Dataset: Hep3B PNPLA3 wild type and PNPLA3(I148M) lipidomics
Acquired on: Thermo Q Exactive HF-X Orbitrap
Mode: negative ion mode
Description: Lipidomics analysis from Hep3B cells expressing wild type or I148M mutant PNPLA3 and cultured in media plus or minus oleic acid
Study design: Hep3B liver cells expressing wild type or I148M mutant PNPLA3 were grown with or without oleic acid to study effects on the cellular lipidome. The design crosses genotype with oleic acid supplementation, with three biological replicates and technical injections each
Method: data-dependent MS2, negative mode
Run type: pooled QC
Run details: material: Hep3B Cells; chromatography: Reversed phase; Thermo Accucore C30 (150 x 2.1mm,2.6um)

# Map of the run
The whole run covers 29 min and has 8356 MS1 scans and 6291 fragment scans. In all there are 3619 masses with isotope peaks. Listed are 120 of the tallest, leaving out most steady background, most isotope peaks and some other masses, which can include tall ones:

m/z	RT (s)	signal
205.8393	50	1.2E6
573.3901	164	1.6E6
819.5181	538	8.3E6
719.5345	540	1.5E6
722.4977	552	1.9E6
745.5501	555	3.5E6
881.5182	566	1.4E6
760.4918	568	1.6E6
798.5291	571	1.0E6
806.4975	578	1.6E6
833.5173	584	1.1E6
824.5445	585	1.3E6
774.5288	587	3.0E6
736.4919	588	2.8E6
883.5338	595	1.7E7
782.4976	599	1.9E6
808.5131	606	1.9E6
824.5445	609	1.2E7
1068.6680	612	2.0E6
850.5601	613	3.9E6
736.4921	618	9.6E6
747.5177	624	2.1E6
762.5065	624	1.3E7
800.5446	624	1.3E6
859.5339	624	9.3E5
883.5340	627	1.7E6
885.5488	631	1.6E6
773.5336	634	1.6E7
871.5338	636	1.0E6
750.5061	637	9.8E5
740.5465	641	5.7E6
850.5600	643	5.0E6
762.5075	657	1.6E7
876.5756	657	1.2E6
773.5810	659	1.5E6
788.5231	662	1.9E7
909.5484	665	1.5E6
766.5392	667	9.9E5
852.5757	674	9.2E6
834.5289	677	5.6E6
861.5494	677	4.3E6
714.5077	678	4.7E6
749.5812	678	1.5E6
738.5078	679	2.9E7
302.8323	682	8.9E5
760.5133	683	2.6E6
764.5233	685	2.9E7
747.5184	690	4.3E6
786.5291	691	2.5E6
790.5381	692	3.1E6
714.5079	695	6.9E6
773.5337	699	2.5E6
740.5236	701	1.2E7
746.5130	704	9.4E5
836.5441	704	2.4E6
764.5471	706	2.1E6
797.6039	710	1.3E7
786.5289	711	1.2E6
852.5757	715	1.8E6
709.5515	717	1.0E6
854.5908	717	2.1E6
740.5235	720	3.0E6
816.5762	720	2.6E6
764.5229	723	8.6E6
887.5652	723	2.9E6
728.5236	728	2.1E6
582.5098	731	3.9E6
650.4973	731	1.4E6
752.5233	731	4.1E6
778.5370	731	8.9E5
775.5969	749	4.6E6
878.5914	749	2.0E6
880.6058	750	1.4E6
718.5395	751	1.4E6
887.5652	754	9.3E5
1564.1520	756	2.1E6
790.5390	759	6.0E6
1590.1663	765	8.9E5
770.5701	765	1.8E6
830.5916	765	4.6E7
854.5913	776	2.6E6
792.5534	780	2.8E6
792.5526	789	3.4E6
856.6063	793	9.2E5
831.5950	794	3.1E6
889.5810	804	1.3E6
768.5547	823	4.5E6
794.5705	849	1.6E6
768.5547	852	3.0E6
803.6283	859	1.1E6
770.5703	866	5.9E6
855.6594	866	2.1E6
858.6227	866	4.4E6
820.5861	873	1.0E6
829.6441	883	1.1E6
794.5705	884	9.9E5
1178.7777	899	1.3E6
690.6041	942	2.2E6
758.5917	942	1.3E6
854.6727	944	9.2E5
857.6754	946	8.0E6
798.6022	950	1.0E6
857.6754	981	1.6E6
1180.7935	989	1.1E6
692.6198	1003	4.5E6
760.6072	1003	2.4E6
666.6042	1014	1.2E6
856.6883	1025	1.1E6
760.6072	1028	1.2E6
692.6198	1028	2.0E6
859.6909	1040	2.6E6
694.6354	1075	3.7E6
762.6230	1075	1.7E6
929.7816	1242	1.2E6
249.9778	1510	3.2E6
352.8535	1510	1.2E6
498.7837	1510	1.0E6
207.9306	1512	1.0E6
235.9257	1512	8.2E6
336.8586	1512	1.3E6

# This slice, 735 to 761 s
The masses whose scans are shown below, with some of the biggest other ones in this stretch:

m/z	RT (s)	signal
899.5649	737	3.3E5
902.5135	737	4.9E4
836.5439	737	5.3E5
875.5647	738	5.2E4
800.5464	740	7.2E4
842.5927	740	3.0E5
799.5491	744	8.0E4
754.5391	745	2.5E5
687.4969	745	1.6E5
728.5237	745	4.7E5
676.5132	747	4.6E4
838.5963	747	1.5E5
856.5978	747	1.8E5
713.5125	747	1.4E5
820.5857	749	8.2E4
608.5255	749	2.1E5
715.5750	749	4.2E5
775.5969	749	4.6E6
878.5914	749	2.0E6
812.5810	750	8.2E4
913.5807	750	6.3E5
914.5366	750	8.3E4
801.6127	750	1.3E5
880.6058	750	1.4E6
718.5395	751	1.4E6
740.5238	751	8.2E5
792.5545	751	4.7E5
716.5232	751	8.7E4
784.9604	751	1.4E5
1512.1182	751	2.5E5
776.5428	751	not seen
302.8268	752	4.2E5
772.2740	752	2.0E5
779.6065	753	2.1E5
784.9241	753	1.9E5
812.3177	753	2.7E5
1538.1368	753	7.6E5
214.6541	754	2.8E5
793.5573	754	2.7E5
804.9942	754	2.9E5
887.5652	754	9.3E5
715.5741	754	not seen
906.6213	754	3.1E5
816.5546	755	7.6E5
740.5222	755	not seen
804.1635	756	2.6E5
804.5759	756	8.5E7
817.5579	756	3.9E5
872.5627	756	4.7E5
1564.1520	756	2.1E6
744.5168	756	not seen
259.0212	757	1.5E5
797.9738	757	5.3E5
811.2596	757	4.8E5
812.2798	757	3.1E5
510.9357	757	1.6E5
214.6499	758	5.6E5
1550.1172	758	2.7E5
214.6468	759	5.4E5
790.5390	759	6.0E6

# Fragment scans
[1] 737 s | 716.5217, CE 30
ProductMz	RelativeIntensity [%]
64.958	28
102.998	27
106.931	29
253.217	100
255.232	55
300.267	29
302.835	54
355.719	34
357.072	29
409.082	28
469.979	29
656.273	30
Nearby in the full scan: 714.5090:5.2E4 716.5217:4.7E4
Tentative composition C39H75NO8P-. This scan alone may not settle the call. Some main peaks are unassigned, so the spectrum may be mixed.

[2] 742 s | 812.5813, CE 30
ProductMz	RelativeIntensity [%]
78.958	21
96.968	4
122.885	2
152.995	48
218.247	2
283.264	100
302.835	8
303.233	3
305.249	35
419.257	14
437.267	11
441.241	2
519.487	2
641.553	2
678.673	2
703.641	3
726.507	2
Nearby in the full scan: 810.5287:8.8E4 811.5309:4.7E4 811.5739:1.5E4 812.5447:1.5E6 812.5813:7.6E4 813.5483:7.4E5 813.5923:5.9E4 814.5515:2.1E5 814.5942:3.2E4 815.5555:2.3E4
Tentative composition C45H83NO9P-. The spectrum may be mixed.
Annotated peaks: 152.995 = C3H6O5P- | 283.264 = C18H35O2- | 305.249 = C20H33O2- | 419.257 = C21H40O6P- | 437.267 = C21H42O7P-

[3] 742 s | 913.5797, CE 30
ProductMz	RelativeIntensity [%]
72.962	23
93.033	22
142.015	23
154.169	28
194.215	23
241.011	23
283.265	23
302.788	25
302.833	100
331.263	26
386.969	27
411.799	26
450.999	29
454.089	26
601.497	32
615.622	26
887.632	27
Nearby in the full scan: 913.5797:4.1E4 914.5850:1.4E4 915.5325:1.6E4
Lipid: PI 18:0_22:4 (C49H87O13P, [M-H]-).
Annotated peaks: 241.011 = C6H10O8P- | 283.265 = C18H35O2- | 454.089 = C16H23O13P-• | 601.497 = C35H70O5P-

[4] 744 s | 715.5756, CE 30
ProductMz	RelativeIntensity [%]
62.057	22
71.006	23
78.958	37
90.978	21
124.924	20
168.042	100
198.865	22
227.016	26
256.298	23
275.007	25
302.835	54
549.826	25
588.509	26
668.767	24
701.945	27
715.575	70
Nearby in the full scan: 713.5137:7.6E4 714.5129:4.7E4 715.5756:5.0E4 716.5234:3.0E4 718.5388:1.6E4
A weak lead: SM 35:1;O2, C40H81N2O6P, [M-H]-.

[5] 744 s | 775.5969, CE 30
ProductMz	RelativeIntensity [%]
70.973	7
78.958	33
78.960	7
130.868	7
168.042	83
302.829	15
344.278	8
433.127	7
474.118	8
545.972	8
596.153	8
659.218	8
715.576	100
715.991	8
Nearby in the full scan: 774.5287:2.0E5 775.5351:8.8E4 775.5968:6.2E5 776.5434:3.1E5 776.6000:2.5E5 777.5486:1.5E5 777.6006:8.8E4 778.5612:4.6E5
sphingomyelin; SM 36:1;O2; C41H83N2O6P; [M+HCOO]-.
Annotated peaks: 168.042 = C4H11NO4P- | 715.576 = C40H80N2O6P-

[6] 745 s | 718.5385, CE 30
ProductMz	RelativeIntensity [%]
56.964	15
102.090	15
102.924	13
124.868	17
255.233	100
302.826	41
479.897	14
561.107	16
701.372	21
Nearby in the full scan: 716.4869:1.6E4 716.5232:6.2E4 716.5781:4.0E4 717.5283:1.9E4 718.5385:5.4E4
Tentative composition C39H77NO8P-. Some main peaks are unassigned, so the spectrum may be mixed.

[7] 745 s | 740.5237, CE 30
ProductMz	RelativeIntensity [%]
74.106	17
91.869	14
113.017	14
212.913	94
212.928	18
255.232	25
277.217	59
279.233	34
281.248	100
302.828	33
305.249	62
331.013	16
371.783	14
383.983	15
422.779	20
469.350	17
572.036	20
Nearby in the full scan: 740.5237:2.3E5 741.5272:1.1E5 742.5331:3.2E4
C41H75NO8P-; most likely C41H76NO8P as [M-H]-. No structure assigned.

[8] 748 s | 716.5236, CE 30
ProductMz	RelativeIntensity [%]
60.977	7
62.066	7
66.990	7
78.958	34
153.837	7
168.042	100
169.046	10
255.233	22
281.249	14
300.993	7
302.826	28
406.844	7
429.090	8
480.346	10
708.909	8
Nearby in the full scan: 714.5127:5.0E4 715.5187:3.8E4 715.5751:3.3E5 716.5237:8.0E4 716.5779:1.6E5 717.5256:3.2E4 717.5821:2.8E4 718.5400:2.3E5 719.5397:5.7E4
A weak lead: PE 34:1, C39H76NO8P, [M-H]-. The spectrum may be mixed.
Annotated peaks: 168.042 = C4H11NO4P- | 255.233 = C16H31O2- | 281.249 = C18H33O2- | 480.346 = C24H51NO6P-

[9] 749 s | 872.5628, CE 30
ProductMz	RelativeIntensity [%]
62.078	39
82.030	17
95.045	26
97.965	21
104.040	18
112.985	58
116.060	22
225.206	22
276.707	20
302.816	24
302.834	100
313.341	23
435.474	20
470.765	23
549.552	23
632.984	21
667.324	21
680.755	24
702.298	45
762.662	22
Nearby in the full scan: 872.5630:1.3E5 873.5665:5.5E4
The ion is C44H84NNaO12P-. Another ion of the same compound would help confirm this. Some main peaks are unassigned, so the spectrum may be mixed.

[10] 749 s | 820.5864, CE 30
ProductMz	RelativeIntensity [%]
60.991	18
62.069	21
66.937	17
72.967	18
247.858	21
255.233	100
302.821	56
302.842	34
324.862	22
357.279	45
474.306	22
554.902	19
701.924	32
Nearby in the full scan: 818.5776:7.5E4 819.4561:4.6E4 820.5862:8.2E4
Tentative composition C47H83NO8P-. Another ion of the same compound would help confirm this. Some main peaks are unassigned, so the spectrum may be mixed.

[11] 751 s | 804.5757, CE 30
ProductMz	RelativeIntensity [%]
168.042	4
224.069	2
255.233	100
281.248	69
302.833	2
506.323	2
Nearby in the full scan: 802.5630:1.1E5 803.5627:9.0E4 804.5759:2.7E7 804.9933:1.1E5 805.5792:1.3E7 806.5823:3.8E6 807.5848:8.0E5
Likely the lipid PC 34:1 (C42H82NO8P, [M+HCOO]-).
Annotated peaks: 255.233 = C16H31O2- | 281.248 = C18H33O2-

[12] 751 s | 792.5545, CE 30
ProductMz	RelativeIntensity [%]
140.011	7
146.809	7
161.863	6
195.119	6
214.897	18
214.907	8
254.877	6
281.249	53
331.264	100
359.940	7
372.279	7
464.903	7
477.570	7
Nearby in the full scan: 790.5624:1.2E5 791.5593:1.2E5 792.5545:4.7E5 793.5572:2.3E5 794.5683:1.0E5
Level 3: PE 18:1_22:4 | C45H80NO8P | [M-H]-.
Annotated peaks: 140.011 = C2H7NO4P- | 281.249 = C18H33O2- | 331.264 = C22H35O2-

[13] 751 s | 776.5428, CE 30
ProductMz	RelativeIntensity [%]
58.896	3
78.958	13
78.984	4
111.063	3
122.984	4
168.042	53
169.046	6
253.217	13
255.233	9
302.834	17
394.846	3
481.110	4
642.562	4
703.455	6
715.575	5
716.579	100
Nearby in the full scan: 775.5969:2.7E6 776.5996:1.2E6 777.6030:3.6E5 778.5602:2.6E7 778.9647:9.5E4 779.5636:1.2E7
Tentative composition C41H79NO10P-. Some main peaks are unassigned, so the spectrum may be mixed.

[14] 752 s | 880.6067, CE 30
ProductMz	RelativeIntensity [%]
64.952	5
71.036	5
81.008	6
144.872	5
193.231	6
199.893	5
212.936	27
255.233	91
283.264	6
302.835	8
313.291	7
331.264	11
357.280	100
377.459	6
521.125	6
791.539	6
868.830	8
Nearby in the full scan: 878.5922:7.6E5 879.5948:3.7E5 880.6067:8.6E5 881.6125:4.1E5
Likely the lipid PC 40:5 (C48H86NO8P, [M+HCOO]-).
Annotated peaks: 255.233 = C16H31O2- | 283.264 = C18H35O2- | 331.264 = C22H35O2- | 357.280 = C24H37O2- | 791.539 = C49H76O6P-

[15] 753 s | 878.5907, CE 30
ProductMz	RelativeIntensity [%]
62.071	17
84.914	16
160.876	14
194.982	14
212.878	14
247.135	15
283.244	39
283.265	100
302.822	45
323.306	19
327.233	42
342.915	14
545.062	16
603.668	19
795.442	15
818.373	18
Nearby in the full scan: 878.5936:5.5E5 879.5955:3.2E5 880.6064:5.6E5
Tentative composition C49H85NO10P-. Some main peaks are unassigned, so the spectrum may be mixed.

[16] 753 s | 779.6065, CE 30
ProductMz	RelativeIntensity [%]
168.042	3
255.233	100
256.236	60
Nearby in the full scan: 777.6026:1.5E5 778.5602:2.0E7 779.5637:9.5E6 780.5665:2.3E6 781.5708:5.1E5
A weak lead: SM 40:4;O2, C45H85N2O6P, [M-H]-. The spectrum may be mixed.
Annotated peaks: 255.233 = C16H31O2-

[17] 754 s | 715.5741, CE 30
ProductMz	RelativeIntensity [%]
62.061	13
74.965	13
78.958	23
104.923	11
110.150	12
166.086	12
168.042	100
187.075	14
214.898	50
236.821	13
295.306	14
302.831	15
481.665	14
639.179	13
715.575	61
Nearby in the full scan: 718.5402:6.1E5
The ion is C40H80N2O6P-. Another ion of the same compound would help confirm this.

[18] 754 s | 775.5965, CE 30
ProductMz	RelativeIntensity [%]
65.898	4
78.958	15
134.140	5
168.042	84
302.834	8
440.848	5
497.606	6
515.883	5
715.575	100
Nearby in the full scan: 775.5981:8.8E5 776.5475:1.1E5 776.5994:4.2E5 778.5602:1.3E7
[M+HCOO]- of SM 36:1;O2, C41H83N2O6P (rule-based lipid annotation). Sum composition; the individual chains are not resolved.
Annotated peaks: 168.042 = C4H11NO4P- | 715.575 = C40H80N2O6P-

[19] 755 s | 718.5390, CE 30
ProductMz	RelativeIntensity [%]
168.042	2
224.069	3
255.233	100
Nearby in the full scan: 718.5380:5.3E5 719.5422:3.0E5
Likely the lipid PE 34:0 (C39H78NO8P, [M-H]-).
Annotated peaks: 255.233 = C16H31O2-

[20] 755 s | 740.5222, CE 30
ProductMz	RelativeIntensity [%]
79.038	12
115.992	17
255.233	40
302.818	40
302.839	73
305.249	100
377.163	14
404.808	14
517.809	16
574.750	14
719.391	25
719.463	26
The ion is C39H76NNaO8P-. Another ion of the same compound would help confirm this. Some main peaks are unassigned, so the spectrum may be mixed.

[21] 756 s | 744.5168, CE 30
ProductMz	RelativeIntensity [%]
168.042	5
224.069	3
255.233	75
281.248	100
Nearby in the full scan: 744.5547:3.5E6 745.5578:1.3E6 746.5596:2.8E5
Tentative composition C40H75NO9P-.
Annotated peaks: 168.042 = C4H11NO4P- | 255.233 = C16H31O2- | 281.248 = C18H33O2-
Chance of each structure for C40H76NO9P [M-H]-: CCCCCCCCC=CCCCCCCCC(=O)OC(COC(=O)CCCCCCCCCCCCCCC)COP(=O)(O)OCC(N)C=O 0.19 | CCCCCCCCCCCC=CCCCCC(=O)OCC(COP(=O)(O)OCCNC(=O)CCCCCCCCCCCCC)OC(=O)CC 0.04 | none of these 0.77

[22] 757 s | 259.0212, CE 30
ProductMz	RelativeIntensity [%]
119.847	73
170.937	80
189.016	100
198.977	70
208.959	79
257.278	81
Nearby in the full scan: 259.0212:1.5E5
Likely inorganic or metal-containing ion.

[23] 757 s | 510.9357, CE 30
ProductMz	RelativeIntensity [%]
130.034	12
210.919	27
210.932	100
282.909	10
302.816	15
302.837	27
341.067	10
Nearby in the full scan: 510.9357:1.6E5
Likely inorganic or metal-containing ion.

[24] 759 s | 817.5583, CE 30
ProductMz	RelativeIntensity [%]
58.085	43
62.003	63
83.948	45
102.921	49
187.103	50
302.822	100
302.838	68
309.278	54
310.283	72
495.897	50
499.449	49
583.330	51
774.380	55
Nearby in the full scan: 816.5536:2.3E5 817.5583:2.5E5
Tentative composition C44H82O11P-. Another ion of the same compound would help confirm this. Some main peaks are unassigned, so the spectrum may be mixed.

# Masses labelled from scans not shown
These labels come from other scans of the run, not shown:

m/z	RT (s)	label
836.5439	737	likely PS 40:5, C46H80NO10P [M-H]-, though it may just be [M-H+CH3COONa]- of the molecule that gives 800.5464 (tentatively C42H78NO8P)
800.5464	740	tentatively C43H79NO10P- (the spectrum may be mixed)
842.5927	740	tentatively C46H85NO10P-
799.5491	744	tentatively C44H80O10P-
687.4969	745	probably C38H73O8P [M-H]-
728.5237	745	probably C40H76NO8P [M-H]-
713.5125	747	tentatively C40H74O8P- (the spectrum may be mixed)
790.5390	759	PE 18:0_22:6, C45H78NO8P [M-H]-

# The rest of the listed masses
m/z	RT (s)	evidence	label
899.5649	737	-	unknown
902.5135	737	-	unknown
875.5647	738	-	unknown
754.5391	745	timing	probably [M-H]- of the molecule that gives 800.5464 (tentatively C42H78NO8P)
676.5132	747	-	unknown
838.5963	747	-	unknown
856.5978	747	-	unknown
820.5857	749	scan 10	tentatively C47H83NO8P- (the spectrum may be mixed)
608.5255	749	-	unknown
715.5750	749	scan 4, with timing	tentatively SM 35:1;O2, C40H81N2O6P [M-H]-, though it may just be an in-source fragment of the molecule that gives 775.5969 (SM 36:1;O2)
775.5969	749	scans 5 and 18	SM 36:1;O2, C41H83N2O6P [M+HCOO]-
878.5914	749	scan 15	tentatively C49H85NO10P- (the spectrum may be mixed)
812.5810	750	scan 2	tentatively C45H83NO9P- (the spectrum may be mixed)
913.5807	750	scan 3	PI 18:0_22:4, C49H87O13P [M-H]-
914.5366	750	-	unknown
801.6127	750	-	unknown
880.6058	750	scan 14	likely PC 40:5, C48H86NO8P [M+HCOO]-
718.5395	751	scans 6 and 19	likely PE 34:0, C39H78NO8P [M-H]-
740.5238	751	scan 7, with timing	probably C41H76NO8P [M-H]-, though it may just be [M+Na-2H]- of the molecule that gives 718.5395 (likely PE 34:0)
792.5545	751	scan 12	PE 18:1_22:4, C45H80NO8P [M-H]-
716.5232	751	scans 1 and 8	tentatively PE 34:1, C39H76NO8P [M-H]- (the spectrum may be mixed)
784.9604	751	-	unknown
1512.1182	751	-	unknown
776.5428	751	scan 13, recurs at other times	tentatively C41H79NO10P- (the spectrum may be mixed) (not in the survey scan, so doubtful) (perhaps background, or a peak's tail)
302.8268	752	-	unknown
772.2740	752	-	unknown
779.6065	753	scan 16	tentatively SM 40:4;O2, C45H85N2O6P [M-H]- (the spectrum may be mixed)
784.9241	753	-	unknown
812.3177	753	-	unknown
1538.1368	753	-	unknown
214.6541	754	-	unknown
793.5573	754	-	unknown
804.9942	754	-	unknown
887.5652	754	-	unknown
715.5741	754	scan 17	probably C40H80N2O6P- (not in the survey scan, so doubtful)
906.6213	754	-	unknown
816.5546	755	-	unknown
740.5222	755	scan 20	probably C39H76NNaO8P- (the spectrum may be mixed) (not in the survey scan, so doubtful)
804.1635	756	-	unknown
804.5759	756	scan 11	likely PC 34:1, C42H82NO8P [M+HCOO]-
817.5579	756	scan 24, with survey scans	probably an isotope peak of 816.5546, and not the ion that its scan alone suggests
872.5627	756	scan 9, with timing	probably [M+HCOO+HCOONa]- of the molecule that gives 804.5759 (likely PC 34:1)
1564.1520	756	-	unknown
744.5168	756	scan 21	tentatively C40H75NO9P- (not in the survey scan, so doubtful)
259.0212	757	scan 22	probably an inorganic or metal-containing ion
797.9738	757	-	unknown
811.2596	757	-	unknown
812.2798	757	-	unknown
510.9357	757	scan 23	probably an inorganic or metal-containing ion
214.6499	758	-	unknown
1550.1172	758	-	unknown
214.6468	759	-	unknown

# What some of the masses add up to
- At 740 s, 2 masses probably come from one molecule, C42H78NO8P: 800.5464 [M+HCOO]- and 754.5391 [M-H]-.
- At 756 s, 2 masses probably come from one molecule, likely PC 34:1 (C42H82NO8P): 804.5759 [M+HCOO]- and 872.5627 [M+HCOO+HCOONa]-.